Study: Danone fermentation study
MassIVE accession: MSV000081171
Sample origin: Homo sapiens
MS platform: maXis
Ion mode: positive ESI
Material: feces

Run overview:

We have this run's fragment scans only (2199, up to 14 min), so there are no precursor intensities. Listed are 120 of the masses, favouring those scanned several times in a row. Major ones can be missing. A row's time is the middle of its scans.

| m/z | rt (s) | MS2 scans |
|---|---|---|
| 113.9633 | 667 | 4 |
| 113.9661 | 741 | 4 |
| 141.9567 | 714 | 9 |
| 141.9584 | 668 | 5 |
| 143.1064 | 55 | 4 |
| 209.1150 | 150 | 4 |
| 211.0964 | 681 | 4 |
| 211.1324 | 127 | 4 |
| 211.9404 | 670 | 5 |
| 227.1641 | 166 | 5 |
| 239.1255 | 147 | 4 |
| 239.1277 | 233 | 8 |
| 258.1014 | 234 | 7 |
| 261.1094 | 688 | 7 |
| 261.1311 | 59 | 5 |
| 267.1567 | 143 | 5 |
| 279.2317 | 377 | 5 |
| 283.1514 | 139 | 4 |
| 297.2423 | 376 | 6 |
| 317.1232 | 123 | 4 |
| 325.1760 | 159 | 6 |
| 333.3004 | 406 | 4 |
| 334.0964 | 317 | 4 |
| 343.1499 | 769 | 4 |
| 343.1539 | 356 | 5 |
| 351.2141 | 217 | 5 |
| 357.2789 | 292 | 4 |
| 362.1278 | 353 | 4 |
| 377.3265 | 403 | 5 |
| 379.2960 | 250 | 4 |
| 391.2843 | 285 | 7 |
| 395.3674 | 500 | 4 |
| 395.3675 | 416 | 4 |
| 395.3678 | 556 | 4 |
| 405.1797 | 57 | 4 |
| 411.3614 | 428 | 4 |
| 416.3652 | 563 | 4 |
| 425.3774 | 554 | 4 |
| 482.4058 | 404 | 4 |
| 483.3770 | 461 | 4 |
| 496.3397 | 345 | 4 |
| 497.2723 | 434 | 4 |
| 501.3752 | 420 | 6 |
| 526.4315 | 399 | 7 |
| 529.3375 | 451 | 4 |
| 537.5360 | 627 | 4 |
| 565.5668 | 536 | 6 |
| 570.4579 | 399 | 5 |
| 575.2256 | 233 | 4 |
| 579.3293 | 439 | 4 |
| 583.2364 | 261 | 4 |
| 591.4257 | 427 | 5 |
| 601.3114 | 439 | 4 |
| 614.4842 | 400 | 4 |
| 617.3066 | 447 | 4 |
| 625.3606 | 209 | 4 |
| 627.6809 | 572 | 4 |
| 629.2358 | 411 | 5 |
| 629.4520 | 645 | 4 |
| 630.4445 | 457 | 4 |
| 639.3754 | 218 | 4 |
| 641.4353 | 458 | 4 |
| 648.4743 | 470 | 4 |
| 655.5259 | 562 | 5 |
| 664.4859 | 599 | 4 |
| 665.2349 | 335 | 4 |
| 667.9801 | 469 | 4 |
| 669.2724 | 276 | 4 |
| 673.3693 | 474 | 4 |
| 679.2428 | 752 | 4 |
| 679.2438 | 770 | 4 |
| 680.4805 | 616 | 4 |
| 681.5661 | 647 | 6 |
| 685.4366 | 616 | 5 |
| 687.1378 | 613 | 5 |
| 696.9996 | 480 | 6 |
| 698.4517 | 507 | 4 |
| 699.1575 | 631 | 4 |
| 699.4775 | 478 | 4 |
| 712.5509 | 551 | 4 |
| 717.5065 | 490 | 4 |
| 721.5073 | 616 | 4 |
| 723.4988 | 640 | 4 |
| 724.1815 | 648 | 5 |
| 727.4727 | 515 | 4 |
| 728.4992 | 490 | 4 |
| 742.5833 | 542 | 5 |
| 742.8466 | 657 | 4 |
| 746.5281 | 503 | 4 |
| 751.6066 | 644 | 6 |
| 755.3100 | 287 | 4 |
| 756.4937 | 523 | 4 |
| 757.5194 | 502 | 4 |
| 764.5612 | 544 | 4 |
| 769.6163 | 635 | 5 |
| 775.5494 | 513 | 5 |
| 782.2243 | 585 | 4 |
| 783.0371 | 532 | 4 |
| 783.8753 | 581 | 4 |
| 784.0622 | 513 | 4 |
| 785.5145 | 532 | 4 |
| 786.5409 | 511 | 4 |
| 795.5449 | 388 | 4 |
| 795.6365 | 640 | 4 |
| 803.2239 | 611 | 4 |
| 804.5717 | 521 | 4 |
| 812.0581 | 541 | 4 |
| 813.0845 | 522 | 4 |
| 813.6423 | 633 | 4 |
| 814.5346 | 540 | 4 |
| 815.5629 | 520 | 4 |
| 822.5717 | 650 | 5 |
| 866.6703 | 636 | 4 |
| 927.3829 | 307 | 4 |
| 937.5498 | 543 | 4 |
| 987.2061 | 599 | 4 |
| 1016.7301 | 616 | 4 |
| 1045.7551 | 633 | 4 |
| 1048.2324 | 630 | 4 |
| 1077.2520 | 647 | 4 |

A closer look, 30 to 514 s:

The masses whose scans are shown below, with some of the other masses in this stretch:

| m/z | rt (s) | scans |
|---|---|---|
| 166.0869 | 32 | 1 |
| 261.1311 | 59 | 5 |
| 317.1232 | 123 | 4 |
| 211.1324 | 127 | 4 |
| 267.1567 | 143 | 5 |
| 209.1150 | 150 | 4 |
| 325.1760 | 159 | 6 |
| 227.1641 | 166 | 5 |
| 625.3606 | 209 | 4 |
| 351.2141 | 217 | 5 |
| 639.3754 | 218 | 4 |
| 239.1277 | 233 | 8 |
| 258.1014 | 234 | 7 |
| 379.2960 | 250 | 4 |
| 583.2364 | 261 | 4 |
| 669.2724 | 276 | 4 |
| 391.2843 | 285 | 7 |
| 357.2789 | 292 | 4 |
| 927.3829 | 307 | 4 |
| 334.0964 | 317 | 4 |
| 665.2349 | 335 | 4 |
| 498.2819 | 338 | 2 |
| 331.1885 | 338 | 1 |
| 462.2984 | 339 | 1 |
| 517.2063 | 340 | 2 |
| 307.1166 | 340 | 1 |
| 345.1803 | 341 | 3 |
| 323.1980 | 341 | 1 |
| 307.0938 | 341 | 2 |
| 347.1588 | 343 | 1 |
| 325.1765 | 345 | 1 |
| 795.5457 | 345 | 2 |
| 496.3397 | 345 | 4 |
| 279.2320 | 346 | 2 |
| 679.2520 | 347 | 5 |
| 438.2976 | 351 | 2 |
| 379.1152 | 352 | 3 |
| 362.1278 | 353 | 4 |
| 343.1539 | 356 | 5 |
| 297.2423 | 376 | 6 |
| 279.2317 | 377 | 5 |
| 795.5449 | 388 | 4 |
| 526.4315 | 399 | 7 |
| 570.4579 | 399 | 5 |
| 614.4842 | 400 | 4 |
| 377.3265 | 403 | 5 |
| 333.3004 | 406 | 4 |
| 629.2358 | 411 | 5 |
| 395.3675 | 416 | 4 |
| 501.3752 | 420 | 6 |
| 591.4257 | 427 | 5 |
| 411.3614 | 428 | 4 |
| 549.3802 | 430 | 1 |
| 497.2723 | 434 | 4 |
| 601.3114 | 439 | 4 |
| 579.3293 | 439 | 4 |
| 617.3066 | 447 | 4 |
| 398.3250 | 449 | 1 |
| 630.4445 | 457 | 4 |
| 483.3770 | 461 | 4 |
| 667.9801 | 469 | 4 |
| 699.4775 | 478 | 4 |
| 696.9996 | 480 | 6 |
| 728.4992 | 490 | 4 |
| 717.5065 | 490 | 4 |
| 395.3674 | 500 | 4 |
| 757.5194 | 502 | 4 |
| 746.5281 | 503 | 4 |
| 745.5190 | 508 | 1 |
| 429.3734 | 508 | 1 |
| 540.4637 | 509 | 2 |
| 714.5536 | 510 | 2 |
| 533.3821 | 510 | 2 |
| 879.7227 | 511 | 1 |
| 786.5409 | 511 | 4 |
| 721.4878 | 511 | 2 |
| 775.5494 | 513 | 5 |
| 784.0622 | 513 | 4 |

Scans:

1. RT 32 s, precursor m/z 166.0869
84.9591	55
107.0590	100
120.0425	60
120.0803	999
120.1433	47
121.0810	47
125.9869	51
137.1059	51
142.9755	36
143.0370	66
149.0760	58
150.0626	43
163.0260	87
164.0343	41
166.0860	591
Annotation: Tentative composition C9H12NO2+. (p = 0.59).
Ranked candidates for C9H11NO2 [M+H]+:
  Phenylalanine, NC(Cc1ccccc1)C(=O)O 13%
  something else 87%
Assigned peaks:
  120.0803 C8H10N+ (loss of CH2O2)
  166.0860 C9H12NO2+ (precursor)

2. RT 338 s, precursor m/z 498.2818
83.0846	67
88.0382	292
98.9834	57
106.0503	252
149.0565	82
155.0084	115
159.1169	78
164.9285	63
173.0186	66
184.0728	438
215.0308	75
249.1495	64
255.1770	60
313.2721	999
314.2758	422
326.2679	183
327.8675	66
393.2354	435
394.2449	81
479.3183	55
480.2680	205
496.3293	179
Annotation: A weak lead: LPS 16:0, C22H44NO9P, [M+H]+. (p = 0.63).
Assigned peaks:
  83.0846 C6H11+
  88.0382 C3H6NO2+
  98.9834 H4O4P+
  106.0503 C3H8NO3+
  159.1169 C12H15+
  184.0728 C5H15NO4P+
  215.0308 C5H12O7P+
  249.1495 C15H21O3+
  313.2721 C19H37O3+ (loss of C3H8NO6P)
  326.2679 C19H36NO3+ (loss of C3H9O6P)

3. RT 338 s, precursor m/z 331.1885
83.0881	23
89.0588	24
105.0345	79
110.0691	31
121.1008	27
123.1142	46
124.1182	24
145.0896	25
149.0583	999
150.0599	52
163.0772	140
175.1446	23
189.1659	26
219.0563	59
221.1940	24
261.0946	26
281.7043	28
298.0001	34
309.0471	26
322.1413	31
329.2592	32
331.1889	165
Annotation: Tentative composition C20H27O4+. This scan alone may not settle the call.

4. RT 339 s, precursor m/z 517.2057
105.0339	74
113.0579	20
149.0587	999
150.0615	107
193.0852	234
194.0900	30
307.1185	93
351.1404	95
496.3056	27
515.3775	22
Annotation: Tentative composition C27H33O10+. (p = 0.90). Class: Benzene and substituted derivatives.
Ranked candidates for C27H32O10 [M+H]+:
  O=C(CCCC(=O)OCCOCCOC(=O)c1ccccc1)OCCOCCOC(=O)c1ccccc1 (in silico) 15%
  CC(C)(C(=O)OCCOCCOC(=O)c1ccccc1)C(=O)OCCOCCOC(=O)c1ccccc1 (in silico) 3%
  something else 82%
Assigned peaks:
  105.0339 C7H5O+
  149.0587 C9H9O2+
  193.0852 C11H13O3+
  307.1185 C16H19O6+

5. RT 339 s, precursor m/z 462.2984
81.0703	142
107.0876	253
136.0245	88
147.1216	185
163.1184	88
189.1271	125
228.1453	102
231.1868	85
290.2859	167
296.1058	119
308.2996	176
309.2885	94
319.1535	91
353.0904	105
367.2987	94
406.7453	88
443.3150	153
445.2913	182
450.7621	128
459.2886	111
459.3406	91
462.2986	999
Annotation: Tentative composition C23H45NO6P+. The call may need more than this one scan.

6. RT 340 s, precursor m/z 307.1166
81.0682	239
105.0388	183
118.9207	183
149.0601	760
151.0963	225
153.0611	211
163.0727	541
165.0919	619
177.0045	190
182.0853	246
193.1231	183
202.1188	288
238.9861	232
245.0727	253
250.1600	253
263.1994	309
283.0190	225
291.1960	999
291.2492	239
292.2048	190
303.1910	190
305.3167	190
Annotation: Tentative composition C16H19O6+. This scan alone may not settle the call.

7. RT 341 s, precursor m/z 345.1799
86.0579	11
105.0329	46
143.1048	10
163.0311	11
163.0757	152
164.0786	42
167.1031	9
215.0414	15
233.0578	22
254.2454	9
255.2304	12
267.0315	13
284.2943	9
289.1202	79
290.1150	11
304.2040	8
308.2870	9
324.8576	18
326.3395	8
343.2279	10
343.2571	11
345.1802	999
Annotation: Composition C19H25N2O4+; not identified further. This scan alone may not settle the call. (p = 0.93).
Assigned peaks:
  105.0329 C7H5O+
  163.0757 C10H11O2+ (loss of C9H14N2O2)
  167.1031 C5H15N2O4+ (loss of C14H10)
  345.1802 C19H25N2O4+ (precursor)

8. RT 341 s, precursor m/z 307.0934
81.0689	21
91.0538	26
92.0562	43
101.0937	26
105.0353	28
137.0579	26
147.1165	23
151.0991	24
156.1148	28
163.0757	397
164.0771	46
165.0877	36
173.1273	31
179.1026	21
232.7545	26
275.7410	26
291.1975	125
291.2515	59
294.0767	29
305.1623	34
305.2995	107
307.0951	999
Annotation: Tentative composition C17H16NaO4+. (p = 0.61).
Assigned peaks:
  81.0689 C6H9+
  91.0538 C7H7+
  137.0579 C6H10NaO2+ (loss of C11H6O2)
  163.0757 C10H11O2+ (loss of C7H5NaO2)
  307.0951 C17H16NaO4+ (precursor)

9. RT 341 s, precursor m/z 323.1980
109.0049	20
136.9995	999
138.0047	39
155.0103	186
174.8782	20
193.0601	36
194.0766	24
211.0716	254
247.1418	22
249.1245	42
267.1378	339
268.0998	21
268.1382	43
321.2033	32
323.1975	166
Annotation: Tentative composition C15H32O5P+. This scan alone may not settle the call. (p = 0.69).
Ranked candidates for C15H31O5P [M+H]+:
  (1-dodecoxy-1-oxopropan-2-yl)phosphonic acid, CCCCCCCCCCCCOC(=O)C(C)P(=O)(O)O 16%
  butyl 3-dibutoxyphosphorylpropanoate, CCCCOC(=O)CCP(=O)(OCCCC)OCCCC 4%
  (3-dodecoxy-3-oxopropyl)phosphonic acid, CCCCCCCCCCCCOC(=O)CCP(=O)(O)O 3%
  butyl 3-[bis[(2-methylpropan-2-yl)oxy]phosphoryl]propanoate, CCCCOC(=O)CCP(=O)(OC(C)(C)C)OC(C)(C)C 3%
  something else 74%
Assigned peaks:
  136.9995 C3H6O4P+ (loss of C12H26O)
  155.0103 C3H8O5P+ (loss of C12H24)
  211.0716 C7H16O5P+ (loss of C8H16)
  249.1245 C11H22O4P+ (loss of C4H10O)
  323.1975 C15H32O5P+ (precursor)

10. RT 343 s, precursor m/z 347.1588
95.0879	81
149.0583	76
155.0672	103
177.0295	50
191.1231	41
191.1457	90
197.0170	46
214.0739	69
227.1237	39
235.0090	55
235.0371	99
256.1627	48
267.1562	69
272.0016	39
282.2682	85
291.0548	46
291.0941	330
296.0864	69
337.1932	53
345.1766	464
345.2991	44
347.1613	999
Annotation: Tentative composition C14H29NaO6P+. This scan alone may not settle the call.

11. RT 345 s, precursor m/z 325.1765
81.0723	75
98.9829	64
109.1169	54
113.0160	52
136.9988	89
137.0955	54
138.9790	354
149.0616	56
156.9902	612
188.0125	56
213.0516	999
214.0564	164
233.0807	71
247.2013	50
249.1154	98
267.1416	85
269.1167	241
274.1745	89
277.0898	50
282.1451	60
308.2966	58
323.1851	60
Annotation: C14H30O6P+; most likely C14H29O6P as [M+H]+. No structure assigned. This scan alone may not settle the call. (p = 0.82).
Assigned peaks:
  136.9988 C3H6O4P+ (loss of C11H24O2)
  137.0955 C9H13O+
  138.9790 C2H4O5P+ (loss of C12H26O)
  156.9902 C2H6O6P+ (loss of C12H24)
  213.0516 C6H14O6P+ (loss of C8H16)

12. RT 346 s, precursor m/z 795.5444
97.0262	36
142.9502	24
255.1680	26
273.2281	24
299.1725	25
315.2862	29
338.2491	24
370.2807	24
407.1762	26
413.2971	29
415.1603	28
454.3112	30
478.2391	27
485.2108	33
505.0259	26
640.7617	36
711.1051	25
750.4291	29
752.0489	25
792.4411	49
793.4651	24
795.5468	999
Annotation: Tentative composition C39H80NaO14+. Another ion of the same compound would help confirm this.

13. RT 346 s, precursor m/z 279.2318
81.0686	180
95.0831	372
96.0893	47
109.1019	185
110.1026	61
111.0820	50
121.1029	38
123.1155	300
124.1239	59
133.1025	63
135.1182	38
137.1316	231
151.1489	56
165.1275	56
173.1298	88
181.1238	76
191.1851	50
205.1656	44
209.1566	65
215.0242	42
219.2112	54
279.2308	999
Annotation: Composition C18H31O2+; not identified further.

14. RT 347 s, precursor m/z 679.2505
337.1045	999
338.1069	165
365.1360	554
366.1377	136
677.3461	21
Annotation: Tentative composition C38H40NaO10+. Another ion of the same compound would help confirm this. (p = 0.61).
Assigned peaks:
  337.1045 C18H18NaO5+

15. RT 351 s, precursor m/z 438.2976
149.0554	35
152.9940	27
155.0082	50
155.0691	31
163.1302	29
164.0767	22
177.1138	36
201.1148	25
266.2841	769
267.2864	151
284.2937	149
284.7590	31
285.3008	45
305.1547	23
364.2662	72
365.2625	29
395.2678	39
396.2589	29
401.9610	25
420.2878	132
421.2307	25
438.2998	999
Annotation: A weak lead: LPE O-16:1, C21H44NO6P, [M+H]+. This scan alone may not settle the call. (p = 0.54).
Assigned peaks:
  266.2841 C18H36N+ (loss of C3H9O6P)
  284.2937 C18H38NO+ (loss of C3H7O5P)
  420.2878 C21H43NO5P+ (loss of H2O)
  438.2998 C21H45NO6P+ (precursor)

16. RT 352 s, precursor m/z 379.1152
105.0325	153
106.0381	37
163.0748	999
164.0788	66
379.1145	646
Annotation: C20H20NaO6+; most likely C20H20O6 as [M+Na]+. No structure assigned. (p = 0.80). Class: Benzene and substituted derivatives.
Ranked candidates for C20H20O6 [M+Na]+:
  CC(COC(=O)C(C)OC(=O)c1ccccc1)OC(=O)c1ccccc1 (in silico) 6%
  CC(COC(=O)c1ccccc1)OC(=O)C(C)OC(=O)c1ccccc1 (in silico) 4%
  something else 90%
Assigned peaks:
  105.0325 C7H5O+
  163.0748 C10H11O2+
  379.1145 C20H20NaO6+ (precursor)

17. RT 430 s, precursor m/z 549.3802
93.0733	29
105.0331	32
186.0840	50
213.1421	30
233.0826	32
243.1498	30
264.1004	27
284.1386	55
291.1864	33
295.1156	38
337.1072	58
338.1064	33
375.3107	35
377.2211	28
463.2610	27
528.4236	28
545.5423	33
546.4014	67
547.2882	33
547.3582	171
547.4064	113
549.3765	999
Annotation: Tentative composition C32H53O7+. This scan alone may not settle the call.

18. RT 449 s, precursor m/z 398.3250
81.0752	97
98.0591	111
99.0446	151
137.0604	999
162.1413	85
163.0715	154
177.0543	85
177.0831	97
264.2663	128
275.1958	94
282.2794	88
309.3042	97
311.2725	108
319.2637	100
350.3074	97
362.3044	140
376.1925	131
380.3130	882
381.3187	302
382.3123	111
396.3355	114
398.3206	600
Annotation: Neutral losses: H2O to 380.3130, 2 H2O to 362.3044. By mass alone: 137.0604 C8H9O2+, 99.0446 C5H7O2+. No confident formula. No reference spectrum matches.

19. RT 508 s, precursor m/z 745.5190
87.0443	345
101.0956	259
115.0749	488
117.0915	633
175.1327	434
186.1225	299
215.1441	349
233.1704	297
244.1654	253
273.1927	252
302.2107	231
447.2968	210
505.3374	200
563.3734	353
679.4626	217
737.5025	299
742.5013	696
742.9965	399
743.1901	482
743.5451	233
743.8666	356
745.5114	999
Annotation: By mass alone: 117.0915 C6H13O2+, 87.0443 C4H7O2+. No confident formula. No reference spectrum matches.

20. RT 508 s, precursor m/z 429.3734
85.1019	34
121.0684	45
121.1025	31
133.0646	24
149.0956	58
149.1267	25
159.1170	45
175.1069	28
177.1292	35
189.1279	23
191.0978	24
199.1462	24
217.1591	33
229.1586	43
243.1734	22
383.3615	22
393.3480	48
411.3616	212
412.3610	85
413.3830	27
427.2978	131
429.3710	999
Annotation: Composition C29H49O2+; not identified further.

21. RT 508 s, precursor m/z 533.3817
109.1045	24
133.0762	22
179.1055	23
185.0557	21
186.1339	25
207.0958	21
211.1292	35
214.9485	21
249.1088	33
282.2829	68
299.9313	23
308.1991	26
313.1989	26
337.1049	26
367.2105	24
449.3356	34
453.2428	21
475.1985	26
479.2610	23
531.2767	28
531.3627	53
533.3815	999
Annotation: By mass alone: 133.0762 C8H9N2+. No confident formula. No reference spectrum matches.

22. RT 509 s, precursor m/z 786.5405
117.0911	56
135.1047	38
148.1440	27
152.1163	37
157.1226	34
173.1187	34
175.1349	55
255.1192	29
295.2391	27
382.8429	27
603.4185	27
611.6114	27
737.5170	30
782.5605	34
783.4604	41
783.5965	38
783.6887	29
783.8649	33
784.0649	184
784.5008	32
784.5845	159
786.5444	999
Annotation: Tentative composition C46H77NO7P+. This scan alone may not settle the call.

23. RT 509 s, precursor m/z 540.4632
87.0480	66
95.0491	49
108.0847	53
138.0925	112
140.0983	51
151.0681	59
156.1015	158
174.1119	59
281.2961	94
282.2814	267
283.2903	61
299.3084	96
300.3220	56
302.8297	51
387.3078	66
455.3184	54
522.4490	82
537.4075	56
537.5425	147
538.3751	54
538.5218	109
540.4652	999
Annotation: Tentative composition C32H62NO5+. This scan alone may not settle the call.

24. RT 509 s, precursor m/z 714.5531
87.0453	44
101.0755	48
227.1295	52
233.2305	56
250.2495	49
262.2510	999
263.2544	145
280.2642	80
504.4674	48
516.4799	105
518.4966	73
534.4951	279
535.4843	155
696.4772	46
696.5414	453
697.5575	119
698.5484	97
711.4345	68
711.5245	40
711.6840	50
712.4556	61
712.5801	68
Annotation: A weak lead: HexCer 34:2;O3, C40H75NO9, [M+H]+. This scan alone may not settle the call. (p = 0.69).
Assigned peaks:
  262.2510 C18H32N+
  280.2642 C18H34NO+
  535.4843 C38H63O+
  696.5414 C40H74NO8+ (loss of H2O)

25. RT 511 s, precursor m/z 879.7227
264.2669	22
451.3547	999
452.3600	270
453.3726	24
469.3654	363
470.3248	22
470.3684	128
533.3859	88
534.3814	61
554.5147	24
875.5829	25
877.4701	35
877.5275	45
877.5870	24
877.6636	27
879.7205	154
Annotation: Tentative composition C58H96NaO4+. (p = 0.88) Class: Steroids and steroid derivatives.

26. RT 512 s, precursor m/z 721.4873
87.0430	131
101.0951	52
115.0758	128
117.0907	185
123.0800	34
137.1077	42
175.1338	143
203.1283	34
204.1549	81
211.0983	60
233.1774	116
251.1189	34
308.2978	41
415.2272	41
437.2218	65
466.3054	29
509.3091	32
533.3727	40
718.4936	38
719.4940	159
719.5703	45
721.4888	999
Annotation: Tentative composition C39H70NaO10+. This scan alone may not settle the call.

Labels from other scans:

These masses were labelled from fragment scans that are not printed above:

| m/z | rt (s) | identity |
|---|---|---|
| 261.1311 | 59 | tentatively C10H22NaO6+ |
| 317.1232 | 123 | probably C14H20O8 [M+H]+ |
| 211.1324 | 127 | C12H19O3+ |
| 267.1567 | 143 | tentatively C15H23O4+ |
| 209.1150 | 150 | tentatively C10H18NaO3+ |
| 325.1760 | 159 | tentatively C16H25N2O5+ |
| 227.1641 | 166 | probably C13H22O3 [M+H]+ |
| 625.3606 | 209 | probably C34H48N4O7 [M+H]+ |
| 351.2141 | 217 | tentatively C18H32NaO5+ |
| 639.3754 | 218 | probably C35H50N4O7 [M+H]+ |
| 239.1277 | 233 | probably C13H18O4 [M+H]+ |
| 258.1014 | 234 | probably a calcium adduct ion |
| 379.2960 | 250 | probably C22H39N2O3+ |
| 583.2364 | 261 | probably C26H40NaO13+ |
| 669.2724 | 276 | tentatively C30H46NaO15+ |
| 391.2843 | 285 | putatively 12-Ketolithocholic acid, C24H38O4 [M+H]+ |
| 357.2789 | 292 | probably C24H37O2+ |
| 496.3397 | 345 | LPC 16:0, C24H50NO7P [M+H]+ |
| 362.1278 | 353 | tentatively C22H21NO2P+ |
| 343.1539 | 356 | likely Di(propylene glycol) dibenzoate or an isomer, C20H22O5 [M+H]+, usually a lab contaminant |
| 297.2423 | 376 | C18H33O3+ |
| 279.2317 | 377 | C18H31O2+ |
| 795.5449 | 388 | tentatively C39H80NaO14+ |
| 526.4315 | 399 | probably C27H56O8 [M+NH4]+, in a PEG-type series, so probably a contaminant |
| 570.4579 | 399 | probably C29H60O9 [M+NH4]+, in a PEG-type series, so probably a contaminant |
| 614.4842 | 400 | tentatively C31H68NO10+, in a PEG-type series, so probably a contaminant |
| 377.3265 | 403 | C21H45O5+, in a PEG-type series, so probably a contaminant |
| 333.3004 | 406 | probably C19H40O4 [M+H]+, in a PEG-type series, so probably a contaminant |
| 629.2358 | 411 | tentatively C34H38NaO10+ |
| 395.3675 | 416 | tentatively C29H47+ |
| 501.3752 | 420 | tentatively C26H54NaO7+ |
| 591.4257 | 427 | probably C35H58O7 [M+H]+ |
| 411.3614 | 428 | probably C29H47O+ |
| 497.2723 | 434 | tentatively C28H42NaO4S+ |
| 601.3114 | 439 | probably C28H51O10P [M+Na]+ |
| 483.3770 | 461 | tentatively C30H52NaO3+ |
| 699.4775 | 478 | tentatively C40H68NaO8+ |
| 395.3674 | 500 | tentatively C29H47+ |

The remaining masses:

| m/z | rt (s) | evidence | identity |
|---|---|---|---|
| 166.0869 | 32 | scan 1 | tentatively C9H12NO2+ |
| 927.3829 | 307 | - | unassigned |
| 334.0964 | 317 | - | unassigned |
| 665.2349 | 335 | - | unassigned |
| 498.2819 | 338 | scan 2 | tentatively LPS 16:0, C22H44NO9P [M+H]+ |
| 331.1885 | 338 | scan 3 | tentatively C20H27O4+ |
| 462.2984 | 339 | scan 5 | tentatively C23H45NO6P+ |
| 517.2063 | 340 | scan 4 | tentatively C27H33O10+ |
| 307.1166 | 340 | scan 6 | tentatively C16H19O6+ |
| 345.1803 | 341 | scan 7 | probably C19H25N2O4+ |
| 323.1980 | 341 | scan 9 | tentatively C15H32O5P+ |
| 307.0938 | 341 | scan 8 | tentatively C17H16NaO4+ |
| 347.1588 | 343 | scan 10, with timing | probably [M+Na]+ of the molecule that gives 325.1765 (C14H29O6P) |
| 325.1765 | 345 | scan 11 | probably C14H29O6P [M+H]+ |
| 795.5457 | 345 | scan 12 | tentatively C39H80NaO14+ |
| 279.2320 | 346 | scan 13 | probably C18H31O2+ |
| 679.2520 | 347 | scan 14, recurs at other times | tentatively C38H40NaO10+ (perhaps background, or a peak's tail) |
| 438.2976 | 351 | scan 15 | tentatively LPE O-16:1, C21H44NO6P [M+H]+ |
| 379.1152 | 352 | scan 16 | probably C20H20O6 [M+Na]+ |
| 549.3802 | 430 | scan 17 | tentatively C32H53O7+ |
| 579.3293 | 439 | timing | probably [M+H]+ of the molecule that gives 601.3114 (C28H51O10P) |
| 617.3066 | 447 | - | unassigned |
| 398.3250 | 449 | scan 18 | unassigned |
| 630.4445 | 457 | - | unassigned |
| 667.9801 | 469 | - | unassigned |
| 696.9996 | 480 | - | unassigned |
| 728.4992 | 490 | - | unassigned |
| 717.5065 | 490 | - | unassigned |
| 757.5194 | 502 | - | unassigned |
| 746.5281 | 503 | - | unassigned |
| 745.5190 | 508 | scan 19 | unassigned |
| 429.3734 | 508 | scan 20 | probably C29H49O2+ |
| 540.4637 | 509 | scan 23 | tentatively C32H62NO5+ |
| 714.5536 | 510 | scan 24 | tentatively HexCer 34:2;O3, C40H75NO9 [M+H]+ |
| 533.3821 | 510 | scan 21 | unassigned |
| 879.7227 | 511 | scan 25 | tentatively C58H96NaO4+ |
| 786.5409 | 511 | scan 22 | tentatively C46H77NO7P+ |
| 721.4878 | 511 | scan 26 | tentatively C39H70NaO10+ |
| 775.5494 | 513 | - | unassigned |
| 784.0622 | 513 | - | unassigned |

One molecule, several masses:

- At 345 s, 2 masses probably come from one molecule, C14H29O6P: 325.1765 [M+H]+ and 347.1588 [M+Na]+.
- At 439 s, 2 masses probably come from one molecule, C28H51O10P: 601.3114 [M+Na]+ and 579.3293 [M+H]+.